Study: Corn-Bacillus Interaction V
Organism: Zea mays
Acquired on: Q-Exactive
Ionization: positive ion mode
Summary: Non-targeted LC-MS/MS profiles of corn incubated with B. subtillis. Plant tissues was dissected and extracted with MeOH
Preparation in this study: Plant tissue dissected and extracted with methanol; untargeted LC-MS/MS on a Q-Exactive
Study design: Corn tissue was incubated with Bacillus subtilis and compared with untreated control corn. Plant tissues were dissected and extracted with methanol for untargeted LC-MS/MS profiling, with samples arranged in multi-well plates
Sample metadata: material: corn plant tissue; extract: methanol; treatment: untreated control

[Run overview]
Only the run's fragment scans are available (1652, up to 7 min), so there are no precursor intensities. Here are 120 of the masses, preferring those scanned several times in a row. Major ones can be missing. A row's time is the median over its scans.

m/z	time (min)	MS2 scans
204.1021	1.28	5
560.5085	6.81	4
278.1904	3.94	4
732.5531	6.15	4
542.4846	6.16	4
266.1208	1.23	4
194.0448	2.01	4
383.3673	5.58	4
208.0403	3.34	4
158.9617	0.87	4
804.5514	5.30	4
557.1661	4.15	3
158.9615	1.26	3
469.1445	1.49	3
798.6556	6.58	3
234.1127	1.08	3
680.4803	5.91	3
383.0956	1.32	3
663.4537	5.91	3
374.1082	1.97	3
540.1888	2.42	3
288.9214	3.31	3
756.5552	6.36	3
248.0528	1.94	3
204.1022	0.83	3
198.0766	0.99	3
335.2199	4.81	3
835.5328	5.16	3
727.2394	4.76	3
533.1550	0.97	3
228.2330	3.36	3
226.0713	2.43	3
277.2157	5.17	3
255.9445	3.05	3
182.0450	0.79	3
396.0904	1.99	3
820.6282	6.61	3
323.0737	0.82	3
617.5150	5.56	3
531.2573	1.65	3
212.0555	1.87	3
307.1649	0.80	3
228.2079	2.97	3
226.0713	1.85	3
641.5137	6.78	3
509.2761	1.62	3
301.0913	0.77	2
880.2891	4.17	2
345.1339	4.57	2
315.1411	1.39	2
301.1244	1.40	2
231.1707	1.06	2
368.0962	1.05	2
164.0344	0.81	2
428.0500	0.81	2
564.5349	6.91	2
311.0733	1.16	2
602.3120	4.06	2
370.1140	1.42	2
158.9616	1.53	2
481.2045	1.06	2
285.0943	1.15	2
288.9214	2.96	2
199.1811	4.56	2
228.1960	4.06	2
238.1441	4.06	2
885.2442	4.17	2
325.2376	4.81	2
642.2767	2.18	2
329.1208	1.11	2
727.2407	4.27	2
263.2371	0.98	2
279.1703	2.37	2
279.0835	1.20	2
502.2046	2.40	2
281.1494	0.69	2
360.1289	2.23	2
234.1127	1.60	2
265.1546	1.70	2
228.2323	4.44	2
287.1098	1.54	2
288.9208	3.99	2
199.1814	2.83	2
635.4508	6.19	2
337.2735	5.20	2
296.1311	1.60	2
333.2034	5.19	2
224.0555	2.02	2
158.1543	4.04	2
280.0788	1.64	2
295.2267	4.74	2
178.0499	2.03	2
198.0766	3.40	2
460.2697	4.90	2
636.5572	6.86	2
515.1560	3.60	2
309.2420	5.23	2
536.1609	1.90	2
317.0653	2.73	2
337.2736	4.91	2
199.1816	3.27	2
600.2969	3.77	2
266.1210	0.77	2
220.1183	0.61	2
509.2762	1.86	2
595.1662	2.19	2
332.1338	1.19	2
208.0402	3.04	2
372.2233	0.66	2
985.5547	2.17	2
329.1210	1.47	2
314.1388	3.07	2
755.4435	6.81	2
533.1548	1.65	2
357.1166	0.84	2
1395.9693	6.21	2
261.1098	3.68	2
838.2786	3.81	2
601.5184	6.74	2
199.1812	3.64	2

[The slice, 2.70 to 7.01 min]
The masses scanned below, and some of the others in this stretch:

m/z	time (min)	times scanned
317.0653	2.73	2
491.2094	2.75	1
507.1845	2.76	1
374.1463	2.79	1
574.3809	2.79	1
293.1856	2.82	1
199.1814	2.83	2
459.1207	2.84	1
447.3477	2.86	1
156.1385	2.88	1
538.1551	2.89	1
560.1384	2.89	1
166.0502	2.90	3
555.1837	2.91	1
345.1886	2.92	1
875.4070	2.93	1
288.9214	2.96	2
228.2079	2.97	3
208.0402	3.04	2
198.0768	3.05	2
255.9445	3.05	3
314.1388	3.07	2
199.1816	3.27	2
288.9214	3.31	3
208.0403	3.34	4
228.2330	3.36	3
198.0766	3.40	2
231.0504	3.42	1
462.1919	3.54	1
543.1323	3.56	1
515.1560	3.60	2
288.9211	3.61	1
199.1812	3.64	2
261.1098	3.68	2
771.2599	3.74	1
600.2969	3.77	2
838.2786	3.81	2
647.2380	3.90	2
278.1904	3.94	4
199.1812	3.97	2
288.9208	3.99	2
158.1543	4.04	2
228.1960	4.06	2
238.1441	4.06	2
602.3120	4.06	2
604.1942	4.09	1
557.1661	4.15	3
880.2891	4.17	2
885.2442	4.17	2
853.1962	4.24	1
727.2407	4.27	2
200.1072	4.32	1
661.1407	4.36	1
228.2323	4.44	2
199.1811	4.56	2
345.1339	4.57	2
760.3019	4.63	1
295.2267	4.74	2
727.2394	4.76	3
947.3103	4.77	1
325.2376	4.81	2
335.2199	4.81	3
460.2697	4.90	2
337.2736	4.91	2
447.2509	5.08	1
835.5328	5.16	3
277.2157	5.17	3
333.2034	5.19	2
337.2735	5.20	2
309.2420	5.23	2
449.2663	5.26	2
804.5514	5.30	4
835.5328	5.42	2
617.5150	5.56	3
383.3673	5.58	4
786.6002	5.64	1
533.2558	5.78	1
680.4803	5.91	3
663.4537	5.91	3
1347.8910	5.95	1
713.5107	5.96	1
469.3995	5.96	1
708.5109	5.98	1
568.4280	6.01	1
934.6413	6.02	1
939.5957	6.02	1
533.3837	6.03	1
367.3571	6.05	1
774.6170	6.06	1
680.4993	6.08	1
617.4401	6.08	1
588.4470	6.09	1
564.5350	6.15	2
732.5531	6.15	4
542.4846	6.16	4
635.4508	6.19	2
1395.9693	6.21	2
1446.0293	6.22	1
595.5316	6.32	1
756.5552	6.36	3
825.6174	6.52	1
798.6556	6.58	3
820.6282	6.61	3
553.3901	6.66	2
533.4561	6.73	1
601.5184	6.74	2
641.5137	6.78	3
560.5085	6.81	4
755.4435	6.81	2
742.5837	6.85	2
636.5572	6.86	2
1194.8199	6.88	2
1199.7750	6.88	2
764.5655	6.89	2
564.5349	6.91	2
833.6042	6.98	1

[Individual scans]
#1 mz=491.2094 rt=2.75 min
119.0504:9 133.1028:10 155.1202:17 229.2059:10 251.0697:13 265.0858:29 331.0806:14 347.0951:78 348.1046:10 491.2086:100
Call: [M+Na]+ of C20H36O12; a weak lead is Nonioside C, CCCCCCCC(=O)OC1OC(COC2OC(CO)C(O)C(O)C2O)C(O)C(O)C1O or something close to it. (p = 0.51).
Peaks:
- 491.2086 = C20H36NaO12+ precursor
- 347.0951 = C12H20NaO10+ loss of C8H16O2
- 265.0858 = C17H13O3+
- 251.0697 = C16H11O3+

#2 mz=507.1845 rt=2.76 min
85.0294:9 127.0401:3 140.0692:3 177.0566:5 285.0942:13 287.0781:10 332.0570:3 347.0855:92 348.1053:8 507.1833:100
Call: Comes out with scan 1, and together they fit one molecule, C20H36O12, as [M+Na]+ there and [M+K]+ here. Going by this scan only: Composition C23H32NaO11+; not identified further. This ion alone may not settle the call.

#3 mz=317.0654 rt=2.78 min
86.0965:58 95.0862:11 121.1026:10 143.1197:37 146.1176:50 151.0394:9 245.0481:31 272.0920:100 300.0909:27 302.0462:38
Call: Fragments with one fitting formula: 95.0862 C7H11+, 86.0965 C5H12N+. Commonly read as 86.0965 (leucine or isoleucine immonium), though other structures fit.

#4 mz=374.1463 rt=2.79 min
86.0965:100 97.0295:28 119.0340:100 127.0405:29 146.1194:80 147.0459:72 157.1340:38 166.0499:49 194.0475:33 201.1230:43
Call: Tentative composition C16H24NO9+. A better scan would help confirm this.

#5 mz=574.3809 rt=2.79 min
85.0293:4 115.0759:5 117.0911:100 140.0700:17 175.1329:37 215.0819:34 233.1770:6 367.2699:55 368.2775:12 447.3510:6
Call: Tentative composition C26H56NO12+. This ion alone may not settle the call. (p = 0.54).
Peaks:
- 367.2699 = C18H39O7+
- 175.1329 = C9H19O3+
- 140.0700 = C7H10NO2+
- 117.0911 = C6H13O2+
- 115.0759 = C6H11O2+
- 85.0293 = C4H5O2+

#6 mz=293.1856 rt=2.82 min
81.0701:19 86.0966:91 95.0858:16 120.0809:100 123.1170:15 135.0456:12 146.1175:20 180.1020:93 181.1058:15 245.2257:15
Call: [M+H]+ of C16H24N2O3; a weak lead is COC(=O)C(Cc1ccccc1)NC(=O)C(N)CC(C)C or something close to it. (p = 0.62).
Peaks:
- 180.1020 = C10H14NO2+ loss of C6H11NO
- 146.1175 = C7H16NO2+ loss of C9H9NO
- 123.1170 = C9H15+ loss of C7H10N2O3
- 120.0809 = C8H10N+ loss of C8H15NO3
- 95.0858 = C7H11+ loss of C9H14N2O3
- 86.0966 = C5H12N+
- 81.0701 = C6H9+

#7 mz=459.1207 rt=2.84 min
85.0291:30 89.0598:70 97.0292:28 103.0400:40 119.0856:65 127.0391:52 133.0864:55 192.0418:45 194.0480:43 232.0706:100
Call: Fragments with one fitting formula: 133.0864 C6H13O3+, 127.0391 C6H7O3+, 119.0856 C9H11+, 97.0292 C5H5O2+, 89.0598 C4H9O2+, 85.0291 C4H5O2+. Commonly read as 133.0864 (polyethylene glycol unit), 89.0598 (polyethylene glycol unit), though other structures fit.

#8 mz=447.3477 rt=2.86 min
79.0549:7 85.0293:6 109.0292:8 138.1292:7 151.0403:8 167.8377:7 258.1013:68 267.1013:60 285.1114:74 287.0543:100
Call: Tentative composition C28H47O4+. A better scan would help confirm this. Some main peaks are unassigned, so the spectrum may be mixed.

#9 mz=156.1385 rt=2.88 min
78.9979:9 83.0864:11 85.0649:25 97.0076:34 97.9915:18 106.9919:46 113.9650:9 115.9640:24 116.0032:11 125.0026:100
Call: Tentative composition C9H18NO+. Possibly formed in the source. Some main peaks are unassigned, so the spectrum may be mixed.

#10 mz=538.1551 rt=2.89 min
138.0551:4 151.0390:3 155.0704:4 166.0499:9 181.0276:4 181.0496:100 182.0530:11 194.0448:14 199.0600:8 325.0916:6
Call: Ion C24H28NO13+, likely [M+H]+ of C24H27NO13; structure open. (p = 0.86).
Peaks:
- 325.0916 = C15H17O8+
- 199.0600 = C9H11O5+
- 194.0448 = C9H8NO4+
- 181.0496 = C9H9O4+
- 166.0499 = C8H8NO3+
- 155.0704 = C8H11O3+

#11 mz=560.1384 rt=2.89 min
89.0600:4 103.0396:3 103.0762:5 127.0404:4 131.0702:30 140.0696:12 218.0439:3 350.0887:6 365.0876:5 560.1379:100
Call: Appears at about the same time as scan 10, and the two masses fit one molecule, C24H27NO13, as [M+H]+ there and [M+Na]+ here. That would make the ion C24H27NNaO13+.
Peaks:
- 560.1379 = C24H27NNaO13+ precursor
- 365.0876 = C17H17O9+ loss of C7H10NNaO4
- 350.0887 = C16H16NO8+
- 218.0439 = C11H8NO4+
- 131.0702 = C6H11O3+
- 103.0762 = C5H11O2+
- 103.0396 = C4H7O3+
- 89.0600 = C4H9O2+

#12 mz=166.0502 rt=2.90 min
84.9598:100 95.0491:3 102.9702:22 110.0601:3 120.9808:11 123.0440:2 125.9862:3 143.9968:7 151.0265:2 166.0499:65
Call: Probably not a sample metabolite as such: calcium adduct ion, CaC2H12N3O3+. (p = 0.59)

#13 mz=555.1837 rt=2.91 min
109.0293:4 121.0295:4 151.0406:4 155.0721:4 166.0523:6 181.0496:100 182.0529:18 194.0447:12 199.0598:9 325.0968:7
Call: Appears at about the same time as scan 10, and the two masses fit one molecule, C24H27NO13, as [M+H]+ there and [M+NH4]+ here. The ion is then C24H31N2O13+.
Peaks:
- 199.0598 = C9H11O5+
- 194.0447 = C9H8NO4+
- 181.0496 = C9H9O4+
- 109.0293 = C6H5O2+

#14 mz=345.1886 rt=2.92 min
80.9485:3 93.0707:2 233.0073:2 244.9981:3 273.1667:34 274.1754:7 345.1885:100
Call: Ion C15H30NaO7+, likely [M+Na]+ of C15H30O7; structure open. (p = 0.89).
Peaks:
- 345.1885 = C15H30NaO7+ precursor
- 273.1667 = C12H26NaO5+ loss of C3H4O2
- 93.0707 = C7H9+
Ranked candidates for C15H30O7 [M+Na]+:
- CCCCOCCOCCOCCOCCOCCC(=O)O (0.48)
- CC(O)COC(C)COC(C)COC(C)COCCC(=O)O (0.08)
- something else (0.44)

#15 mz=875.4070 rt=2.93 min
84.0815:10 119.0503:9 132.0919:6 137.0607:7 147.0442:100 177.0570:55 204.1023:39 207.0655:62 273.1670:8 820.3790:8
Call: Fragments with one fitting formula: 84.0815 C5H10N+.

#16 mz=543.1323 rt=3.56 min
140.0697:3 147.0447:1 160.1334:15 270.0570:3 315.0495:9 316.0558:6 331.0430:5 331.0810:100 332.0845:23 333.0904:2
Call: Ranked ion formulas (unconfirmed): C17H28N4O14P+, score 0.11. Fragments with one fitting formula: 160.1334 C8H18NO2+.

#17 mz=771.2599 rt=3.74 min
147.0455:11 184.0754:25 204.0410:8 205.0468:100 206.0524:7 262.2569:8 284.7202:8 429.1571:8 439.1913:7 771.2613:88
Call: No confident match or formula.

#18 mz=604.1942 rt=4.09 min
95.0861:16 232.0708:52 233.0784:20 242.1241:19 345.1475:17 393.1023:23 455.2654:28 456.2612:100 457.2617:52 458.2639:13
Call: Fragments with one fitting formula: 95.0861 C7H11+.

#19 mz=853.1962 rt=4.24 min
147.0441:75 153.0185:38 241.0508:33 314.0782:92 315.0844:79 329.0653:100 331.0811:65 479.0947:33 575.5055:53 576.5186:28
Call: Unassigned.

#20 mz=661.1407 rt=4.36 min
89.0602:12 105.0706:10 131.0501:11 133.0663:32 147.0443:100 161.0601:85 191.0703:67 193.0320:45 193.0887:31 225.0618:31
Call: Fragments with one fitting formula: 105.0706 C8H9+, 89.0602 C4H9O2+.

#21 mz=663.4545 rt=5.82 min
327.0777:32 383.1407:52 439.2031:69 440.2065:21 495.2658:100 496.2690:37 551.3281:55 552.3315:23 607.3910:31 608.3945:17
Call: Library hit: Tris(2,4-di-tert-butylphenyl)phosphate; C42H63O4P; [M+H]+; CC(C)(C)c1ccc(OP(=O)(Oc2ccc(C(C)(C)C)cc2C(C)(C)C)Oc2ccc(C(C)(C)C)cc2C(C)(C)C)c(C(C)(C)C)c1.
Peaks:
- 607.3910 = C38H56O4P+ loss of C4H8
- 551.3281 = C34H48O4P+ loss of C8H16
- 495.2658 = C30H40O4P+ loss of C12H24
- 439.2031 = C26H32O4P+
- 383.1407 = C22H24O4P+
- 327.0777 = C18H16O4P+

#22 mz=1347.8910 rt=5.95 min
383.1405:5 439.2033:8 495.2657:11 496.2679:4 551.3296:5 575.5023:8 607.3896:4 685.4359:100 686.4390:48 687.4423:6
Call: Composition C84H126NaO8P2+; not identified further. This ion alone may not settle the call. Some main peaks are unassigned, so the spectrum may be mixed.

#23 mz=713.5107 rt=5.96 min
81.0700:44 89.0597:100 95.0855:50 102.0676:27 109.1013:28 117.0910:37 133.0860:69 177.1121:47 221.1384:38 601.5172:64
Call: Tentative composition C40H74O8P+. This ion alone may not settle the call. (p = 0.69).
Peaks:
- 601.5172 = C39H69O4+ loss of CH5O4P
- 117.0910 = C6H13O2+
- 109.1013 = C8H13+
- 95.0855 = C7H11+
- 81.0700 = C6H9+

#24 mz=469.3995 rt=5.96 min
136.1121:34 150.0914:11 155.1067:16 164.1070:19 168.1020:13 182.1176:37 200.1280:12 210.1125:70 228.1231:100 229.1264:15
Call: Ranked ion formulas (unconfirmed): C27H53N2O4+, score 0.31. Fragments with one fitting formula: 164.1070 C10H14NO+, 150.0914 C9H12NO+, 136.1121 C9H14N+.

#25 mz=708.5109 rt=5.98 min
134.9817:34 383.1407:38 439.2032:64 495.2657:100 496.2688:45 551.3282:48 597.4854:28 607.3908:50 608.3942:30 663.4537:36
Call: Ranked ion formulas (unconfirmed): C37H76NO7P2+, score 0.29. Precursor loses C2H7N to 663.4537.

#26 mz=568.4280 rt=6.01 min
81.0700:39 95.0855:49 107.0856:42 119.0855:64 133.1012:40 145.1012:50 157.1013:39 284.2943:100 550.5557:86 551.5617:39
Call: Fragments with one fitting formula: 157.1013 C12H13+, 145.1012 C11H13+, 133.1012 C10H13+, 119.0855 C9H11+, 107.0856 C8H11+, 95.0855 C7H11+, 81.0700 C6H9+.

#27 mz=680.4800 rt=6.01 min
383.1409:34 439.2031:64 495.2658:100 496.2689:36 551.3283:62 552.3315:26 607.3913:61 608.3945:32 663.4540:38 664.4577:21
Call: Comes out with scan 21, and the two masses fit one molecule, C42H63O4P, as [M+H]+ there and [M+NH4]+ here. [M+NH4]+ of C42H63O4P, probably Tris(2,4-di-tert-butylphenyl)phosphate, CC(C)(C)c1ccc(OP(=O)(Oc2ccc(C(C)(C)C)cc2C(C)(C)C)Oc2ccc(C(C)(C)C)cc2C(C)(C)C)c(C(C)(C)C)c1. (p = 0.84).
Peaks:
- 663.4540 = C42H64O4P+ loss of NH3
- 607.3913 = C38H56O4P+ loss of C4H11N
- 551.3283 = C34H48O4P+ loss of C8H19N
- 495.2658 = C30H40O4P+ loss of C12H27N
- 439.2031 = C26H32O4P+
- 383.1409 = C22H24O4P+
Ranked candidates for C42H63O4P [M+NH4]+:
- Tris(2,4-di-tert-butylphenyl)phosphate, CC(C)(C)c1ccc(OP(=O)(Oc2ccc(C(C)(C)C)cc2C(C)(C)C)Oc2ccc(C(C)(C)C)cc2C(C)(C)C)c(C(C)(C)C)c1 (0.84)
- something else (0.16)

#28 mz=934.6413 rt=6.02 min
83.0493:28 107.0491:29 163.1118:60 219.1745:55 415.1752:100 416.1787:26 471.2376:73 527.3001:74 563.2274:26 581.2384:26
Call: [M+NH4]+ of C56H84O10, probably CC(C)(C)c1cc(CCC(=O)OCC(CO)(COC(=O)CCc2cc(C(C)(C)C)c(O)c(C(C)(C)C)c2)COC(=O)CCc2cc(C(C)(C)C)c(O)c(C(C)(C)C)c2)cc(C(C)(C)C)c1O. (p = 0.75).
Peaks:
- 581.2384 = C32H37O10+
- 527.3001 = C31H43O7+
- 471.2376 = C27H35O7+
- 415.1752 = C23H27O7+
- 219.1745 = C15H23O+ (*Cc1cc(C(C)(C)C)c(O)c(C(C)(C)C)c1)
- 163.1118 = C11H15O+
- 107.0491 = C7H7O+ hydroxybenzyl
- 83.0493 = C5H7O+
Ranked candidates for C56H84O10 [M+NH4]+:
- CC(C)(C)c1cc(CCC(=O)OCC(CO)(COC(=O)CCc2cc(C(C)(C)C)c(O)c(C(C)(C)C)c2)COC(=O)CCc2cc(C(C)(C)C)c(O)c(C(C)(C)C)c2)cc(C(C)(C)C)c1O (0.75)
- something else (0.25)

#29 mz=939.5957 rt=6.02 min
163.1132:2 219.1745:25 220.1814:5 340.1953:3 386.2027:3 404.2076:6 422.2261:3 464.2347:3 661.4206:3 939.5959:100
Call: Appears at about the same time as scan 28, and together they fit one molecule, C56H84O10, as [M+NH4]+ there and [M+Na]+ here. So this ion is probably C56H84NaO10+.
Peaks:
- 939.5959 = C56H84NaO10+ precursor
- 661.4206 = C43H58NaO4+
- 220.1814 = C15H24O+•
- 219.1745 = C15H23O+
Ranked candidates for C56H84O10 [M+Na]+:
- CC(C)(C)c1cc(CCC(=O)OCC(CO)(COC(=O)CCc2cc(C(C)(C)C)c(O)c(C(C)(C)C)c2)COC(=O)CCc2cc(C(C)(C)C)c(O)c(C(C)(C)C)c2)cc(C(C)(C)C)c1O (0.34)
- something else (0.66)

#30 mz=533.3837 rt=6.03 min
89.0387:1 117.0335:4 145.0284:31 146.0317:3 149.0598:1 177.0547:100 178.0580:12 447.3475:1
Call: Likely COc1cc(C=CC(=O)OCCCCCCCCCCCCCCCCCCCCCC(=O)O)ccc1O or a close isomer (C32H52O6, [M+H]+). (p = 0.71). Class: Cinnamic acids and derivatives.
Peaks:
- 177.0547 = C10H9O3+
- 145.0284 = C9H5O2+

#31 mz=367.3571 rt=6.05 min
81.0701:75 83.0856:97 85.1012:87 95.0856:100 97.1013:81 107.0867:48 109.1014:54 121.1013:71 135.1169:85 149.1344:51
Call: Tentatively the lipid FA 24:1 (C24H46O2, [M+H]+). (p = 0.54).
Peaks:
- 135.1169 = C10H15+
- 121.1013 = C9H13+
- 109.1014 = C8H13+
- 97.1013 = C7H13+
- 95.0856 = C7H11+
- 85.1012 = C6H13+
- 83.0856 = C6H11+
- 81.0701 = C6H9+

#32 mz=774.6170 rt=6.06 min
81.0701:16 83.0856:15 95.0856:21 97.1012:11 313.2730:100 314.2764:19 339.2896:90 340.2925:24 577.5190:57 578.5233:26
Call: Fragments with one fitting formula: 97.1012 C7H13+, 95.0856 C7H11+, 83.0856 C6H11+, 81.0701 C6H9+.

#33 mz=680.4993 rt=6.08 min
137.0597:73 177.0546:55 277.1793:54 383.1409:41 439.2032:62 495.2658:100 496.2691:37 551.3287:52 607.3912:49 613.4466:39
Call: No confident match or formula.

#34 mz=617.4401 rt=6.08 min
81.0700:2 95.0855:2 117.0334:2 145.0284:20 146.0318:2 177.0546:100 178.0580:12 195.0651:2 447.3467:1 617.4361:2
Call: [M+H]+ of C37H60O7; a weak lead is COc1cc(C=CC(=O)OCC2COC(=O)CCCCCCCCCCCCCCCCCCCCCCCO2)ccc1O or something close to it. (p = 0.51).
Peaks:
- 617.4361 = C37H61O7+ precursor
- 177.0546 = C10H9O3+
- 145.0284 = C9H5O2+
Ranked candidates:
- COc1cc(C=CC(=O)OCC2COC(=O)CCCCCCCCCCCCCCCCCCCCCCCO2)ccc1O as [M+H]+ (0.32)
- COc1cc(C=CC(=O)OCCCCCCCCCCCCCCCCCCCCCCCC(=O)OCC(O)CO)ccc1O as [M+H-H2O]+ (0.09)
- something else (0.59)

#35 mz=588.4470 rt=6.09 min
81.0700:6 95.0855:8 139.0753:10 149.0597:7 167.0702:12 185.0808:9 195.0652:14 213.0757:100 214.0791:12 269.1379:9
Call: Ion C32H62NO8+, likely [M+NH4]+ of C32H58O8; structure open. (p = 0.87). Class: Carboxylic acids and derivatives.
Peaks:
- 269.1379 = C14H21O5+
- 213.0757 = C10H13O5+
- 195.0652 = C10H11O4+
- 185.0808 = C9H13O4+
- 167.0702 = C9H11O3+
- 149.0597 = C9H9O2+
- 139.0753 = C8H11O2+
- 95.0855 = C7H11+
- 81.0700 = C6H9+
Ranked candidates for C32H58O8 [M+NH4]+:
- tris(2-ethylhexyl) 2-acetyloxypropane-1,2,3-tricarboxylate, CCCCC(CC)COC(=O)CC(CC(=O)OCC(CC)CCCC)(OC(C)=O)C(=O)OCC(CC)CCCC (0.27)
- something else (0.73)

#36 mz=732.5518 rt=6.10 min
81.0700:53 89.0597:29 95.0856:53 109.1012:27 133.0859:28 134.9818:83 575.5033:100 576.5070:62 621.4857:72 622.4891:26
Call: Tentative composition C40H79NO8P+. (p = 0.76).
Peaks:
- 621.4857 = C34H70O7P+ loss of C6H9NO
- 575.5033 = C37H67O4+
- 109.1012 = C8H13+
- 95.0856 = C7H11+
- 81.0700 = C6H9+

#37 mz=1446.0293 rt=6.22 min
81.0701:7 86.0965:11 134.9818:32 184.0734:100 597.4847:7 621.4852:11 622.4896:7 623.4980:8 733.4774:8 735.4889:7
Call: Fragments with one fitting formula: 86.0965 C5H12N+, 81.0701 C6H9+.

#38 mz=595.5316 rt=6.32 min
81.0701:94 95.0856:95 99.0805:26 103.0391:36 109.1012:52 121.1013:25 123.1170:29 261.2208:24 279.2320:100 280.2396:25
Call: Tentative composition C37H71O5+. (p = 0.57).
Peaks:
- 279.2320 = C18H31O2+
- 261.2208 = C18H29O+
- 123.1170 = C9H15+
- 121.1013 = C9H13+
- 109.1012 = C8H13+
- 103.0391 = C4H7O3+
- 99.0805 = C6H11O+
- 95.0856 = C7H11+
- 81.0701 = C6H9+

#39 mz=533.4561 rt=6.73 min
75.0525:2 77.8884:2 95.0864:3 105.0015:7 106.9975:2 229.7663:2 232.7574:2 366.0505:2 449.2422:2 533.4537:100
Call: Fragments with one fitting formula: 95.0864 C7H11+.

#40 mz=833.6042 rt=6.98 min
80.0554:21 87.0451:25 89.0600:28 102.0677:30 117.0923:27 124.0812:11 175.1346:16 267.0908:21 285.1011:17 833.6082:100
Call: Fragments with one fitting formula: 89.0600 C4H9O2+. Commonly read as 89.0600 (polyethylene glycol unit), though other structures fit.

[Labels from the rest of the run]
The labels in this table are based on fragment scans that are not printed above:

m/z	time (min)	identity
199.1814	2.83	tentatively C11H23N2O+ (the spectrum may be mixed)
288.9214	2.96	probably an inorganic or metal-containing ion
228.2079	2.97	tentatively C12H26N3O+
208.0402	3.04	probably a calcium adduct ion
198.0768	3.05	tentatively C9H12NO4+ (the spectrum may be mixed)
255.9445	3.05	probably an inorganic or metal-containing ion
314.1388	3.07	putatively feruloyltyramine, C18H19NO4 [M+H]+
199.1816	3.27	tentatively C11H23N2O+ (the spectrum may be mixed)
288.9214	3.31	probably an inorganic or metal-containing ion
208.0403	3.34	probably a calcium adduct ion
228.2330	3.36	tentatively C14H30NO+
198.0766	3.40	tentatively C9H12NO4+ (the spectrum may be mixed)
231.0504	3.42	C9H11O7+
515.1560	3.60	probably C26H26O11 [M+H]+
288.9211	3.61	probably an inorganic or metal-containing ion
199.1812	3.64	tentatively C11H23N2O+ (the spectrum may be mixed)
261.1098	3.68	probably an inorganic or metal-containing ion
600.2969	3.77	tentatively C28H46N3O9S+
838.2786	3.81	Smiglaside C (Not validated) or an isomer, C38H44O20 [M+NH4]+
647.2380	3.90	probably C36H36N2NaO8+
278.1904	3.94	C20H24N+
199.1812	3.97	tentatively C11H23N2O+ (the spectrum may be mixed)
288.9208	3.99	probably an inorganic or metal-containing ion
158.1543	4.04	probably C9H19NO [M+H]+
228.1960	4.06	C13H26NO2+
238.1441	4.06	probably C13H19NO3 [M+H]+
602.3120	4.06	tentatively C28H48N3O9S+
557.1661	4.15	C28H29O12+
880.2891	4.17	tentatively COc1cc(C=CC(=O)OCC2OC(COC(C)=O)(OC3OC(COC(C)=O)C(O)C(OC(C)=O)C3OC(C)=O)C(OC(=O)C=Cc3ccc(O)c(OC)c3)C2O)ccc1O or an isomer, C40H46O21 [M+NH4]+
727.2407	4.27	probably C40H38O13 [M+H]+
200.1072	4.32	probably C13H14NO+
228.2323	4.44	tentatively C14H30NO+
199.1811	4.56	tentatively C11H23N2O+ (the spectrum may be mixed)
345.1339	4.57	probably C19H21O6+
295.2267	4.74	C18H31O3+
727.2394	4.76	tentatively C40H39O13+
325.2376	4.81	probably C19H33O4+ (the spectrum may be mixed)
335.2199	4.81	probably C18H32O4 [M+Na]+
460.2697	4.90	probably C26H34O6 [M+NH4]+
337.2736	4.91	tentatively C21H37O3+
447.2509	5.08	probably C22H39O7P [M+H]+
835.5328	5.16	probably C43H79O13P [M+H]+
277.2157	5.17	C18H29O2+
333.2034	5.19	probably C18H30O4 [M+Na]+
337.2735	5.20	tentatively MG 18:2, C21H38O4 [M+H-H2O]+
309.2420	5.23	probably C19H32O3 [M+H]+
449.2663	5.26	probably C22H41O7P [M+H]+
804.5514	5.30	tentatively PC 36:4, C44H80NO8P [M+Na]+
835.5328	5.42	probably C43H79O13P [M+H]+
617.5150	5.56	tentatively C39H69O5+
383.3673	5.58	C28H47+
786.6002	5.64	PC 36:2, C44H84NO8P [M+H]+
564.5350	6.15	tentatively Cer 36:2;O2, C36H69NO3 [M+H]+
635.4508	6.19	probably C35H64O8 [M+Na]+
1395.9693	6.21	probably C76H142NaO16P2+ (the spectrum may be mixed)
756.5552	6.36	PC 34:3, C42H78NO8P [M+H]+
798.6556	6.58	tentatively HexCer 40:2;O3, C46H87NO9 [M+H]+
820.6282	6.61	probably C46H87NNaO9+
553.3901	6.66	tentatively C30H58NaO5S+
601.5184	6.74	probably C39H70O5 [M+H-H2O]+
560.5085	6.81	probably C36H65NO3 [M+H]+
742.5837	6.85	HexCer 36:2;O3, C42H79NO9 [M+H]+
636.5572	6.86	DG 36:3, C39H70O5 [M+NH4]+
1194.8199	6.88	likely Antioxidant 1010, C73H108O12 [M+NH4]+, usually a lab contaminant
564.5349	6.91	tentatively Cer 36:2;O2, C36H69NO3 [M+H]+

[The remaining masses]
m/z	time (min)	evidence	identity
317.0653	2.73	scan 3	unassigned
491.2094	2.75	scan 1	tentatively Nonioside C or an isomer, C20H36O12 [M+Na]+
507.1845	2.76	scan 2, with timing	probably C23H32NaO11+, though it may just be [M+K]+ of the molecule that gives 491.2094 (tentatively Nonioside C or an isomer)
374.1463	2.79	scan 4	tentatively C16H24NO9+
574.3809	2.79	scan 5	tentatively C26H56NO12+
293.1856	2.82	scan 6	tentatively COC(=O)C(Cc1ccccc1)NC(=O)C(N)CC(C)C or an isomer, C16H24N2O3 [M+H]+
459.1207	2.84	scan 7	unassigned
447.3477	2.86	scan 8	tentatively C28H47O4+ (the spectrum may be mixed)
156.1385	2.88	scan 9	tentatively C9H18NO+ (the spectrum may be mixed)
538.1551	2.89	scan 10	probably C24H27NO13 [M+H]+
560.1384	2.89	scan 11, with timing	probably [M+Na]+ of the molecule that gives 538.1551 (C24H27NO13)
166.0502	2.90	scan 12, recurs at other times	probably a calcium adduct ion (perhaps background, or a peak's tail)
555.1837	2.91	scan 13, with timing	probably [M+NH4]+ of the molecule that gives 538.1551 (C24H27NO13)
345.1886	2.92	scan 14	probably C15H30O7 [M+Na]+
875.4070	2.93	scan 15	unassigned
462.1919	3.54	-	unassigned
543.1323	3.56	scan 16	unassigned
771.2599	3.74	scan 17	unassigned
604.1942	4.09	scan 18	unassigned
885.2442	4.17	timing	probably [M+Na]+ of the molecule that gives 880.2891 (C40H46O21)
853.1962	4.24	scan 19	unassigned
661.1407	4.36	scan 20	unassigned
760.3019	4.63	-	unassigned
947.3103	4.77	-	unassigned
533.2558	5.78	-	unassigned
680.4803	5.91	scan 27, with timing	probably [M+NH4]+ of the molecule that gives 663.4537 (putatively Tris(2,4-di-tert-butylphenyl)phosphate), usually a lab contaminant
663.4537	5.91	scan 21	putatively Tris(2,4-di-tert-butylphenyl)phosphate, C42H63O4P [M+H]+, usually a lab contaminant
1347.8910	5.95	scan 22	probably C84H126NaO8P2+ (the spectrum may be mixed)
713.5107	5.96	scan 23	tentatively C40H74O8P+
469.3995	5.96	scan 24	unassigned
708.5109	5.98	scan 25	unassigned
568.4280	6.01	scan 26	unassigned
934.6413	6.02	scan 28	likely CC(C)(C)c1cc(CCC(=O)OCC(CO)(COC(=O)CCc2cc(C(C)(C)C)c(O)c(C(C)(C)C)c2)COC(=O)CCc2cc(C(C)(C)C)c(O)c(C(C)(C)C)c2)cc(C(C)(C)C)c1O, C56H84O10 [M+NH4]+, usually a lab contaminant
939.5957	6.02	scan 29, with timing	probably [M+Na]+ of the molecule that gives 934.6413 (C56H84O10), usually a lab contaminant
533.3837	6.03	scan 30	likely COc1cc(C=CC(=O)OCCCCCCCCCCCCCCCCCCCCCC(=O)O)ccc1O or an isomer, C32H52O6 [M+H]+
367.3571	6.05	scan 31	tentatively FA 24:1, C24H46O2 [M+H]+
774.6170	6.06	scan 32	unassigned
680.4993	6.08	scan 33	unassigned
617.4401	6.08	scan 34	tentatively COc1cc(C=CC(=O)OCC2COC(=O)CCCCCCCCCCCCCCCCCCCCCCCO2)ccc1O or an isomer, C37H60O7 [M+H]+
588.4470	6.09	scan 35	probably C32H58O8 [M+NH4]+
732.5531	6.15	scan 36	tentatively C40H79NO8P+
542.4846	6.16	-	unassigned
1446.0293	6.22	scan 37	unassigned
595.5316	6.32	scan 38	tentatively C37H71O5+
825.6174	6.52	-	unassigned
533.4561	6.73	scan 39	unassigned
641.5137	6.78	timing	probably [M+Na]+ of the molecule that gives 636.5572 (DG 36:3)
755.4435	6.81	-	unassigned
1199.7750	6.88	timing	probably [M+Na]+ of the molecule that gives 1194.8199 (likely Antioxidant 1010), usually a lab contaminant
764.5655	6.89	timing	probably [M+Na]+ of the molecule that gives 742.5837 (HexCer 36:2;O3)
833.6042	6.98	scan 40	unassigned

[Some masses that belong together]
- At 2.89 min, 3 masses probably come from one molecule, C24H27NO13: 538.1551 [M+H]+, 560.1384 [M+Na]+ and 555.1837 [M+NH4]+.
- At 4.17 min, 2 masses probably come from one molecule, tentatively COc1cc(C=CC(=O)OCC2OC(COC(C)=O)(OC3OC(COC(C)=O)C(O)C(OC(C)=O)C3OC(C)=O)C(OC(=O)C=Cc3ccc(O)c(OC)c3)C2O)ccc1O or an isomer (C40H46O21): 880.2891 [M+NH4]+ and 885.2442 [M+Na]+.
- At 5.91 min, 2 masses probably come from one molecule, putatively Tris(2,4-di-tert-butylphenyl)phosphate (C42H63O4P), usually a lab contaminant: 663.4537 [M+H]+ and 680.4803 [M+NH4]+.
- At 6.02 min, 2 masses probably come from one molecule, likely CC(C)(C)c1cc(CCC(=O)OCC(CO)(COC(=O)CCc2cc(C(C)(C)C)c(O)c(C(C)(C)C)c2)COC(=O)CCc2cc(C(C)(C)C)c(O)c(C(C)(C)C)c2)cc(C(C)(C)C)c1O (C56H84O10), usually a lab contaminant: 934.6413 [M+NH4]+ and 939.5957 [M+Na]+.
- At 6.85 min, 2 masses probably come from one molecule, HexCer 36:2;O3 (C42H79NO9): 742.5837 [M+H]+ and 764.5655 [M+Na]+.
- At 6.86 min, 2 masses probably come from one molecule, DG 36:3 (C39H70O5): 636.5572 [M+NH4]+ and 641.5137 [M+Na]+.
- At 6.88 min, 2 masses probably come from one molecule, likely Antioxidant 1010 (C73H108O12), usually a lab contaminant: 1194.8199 [M+NH4]+ and 1199.7750 [M+Na]+.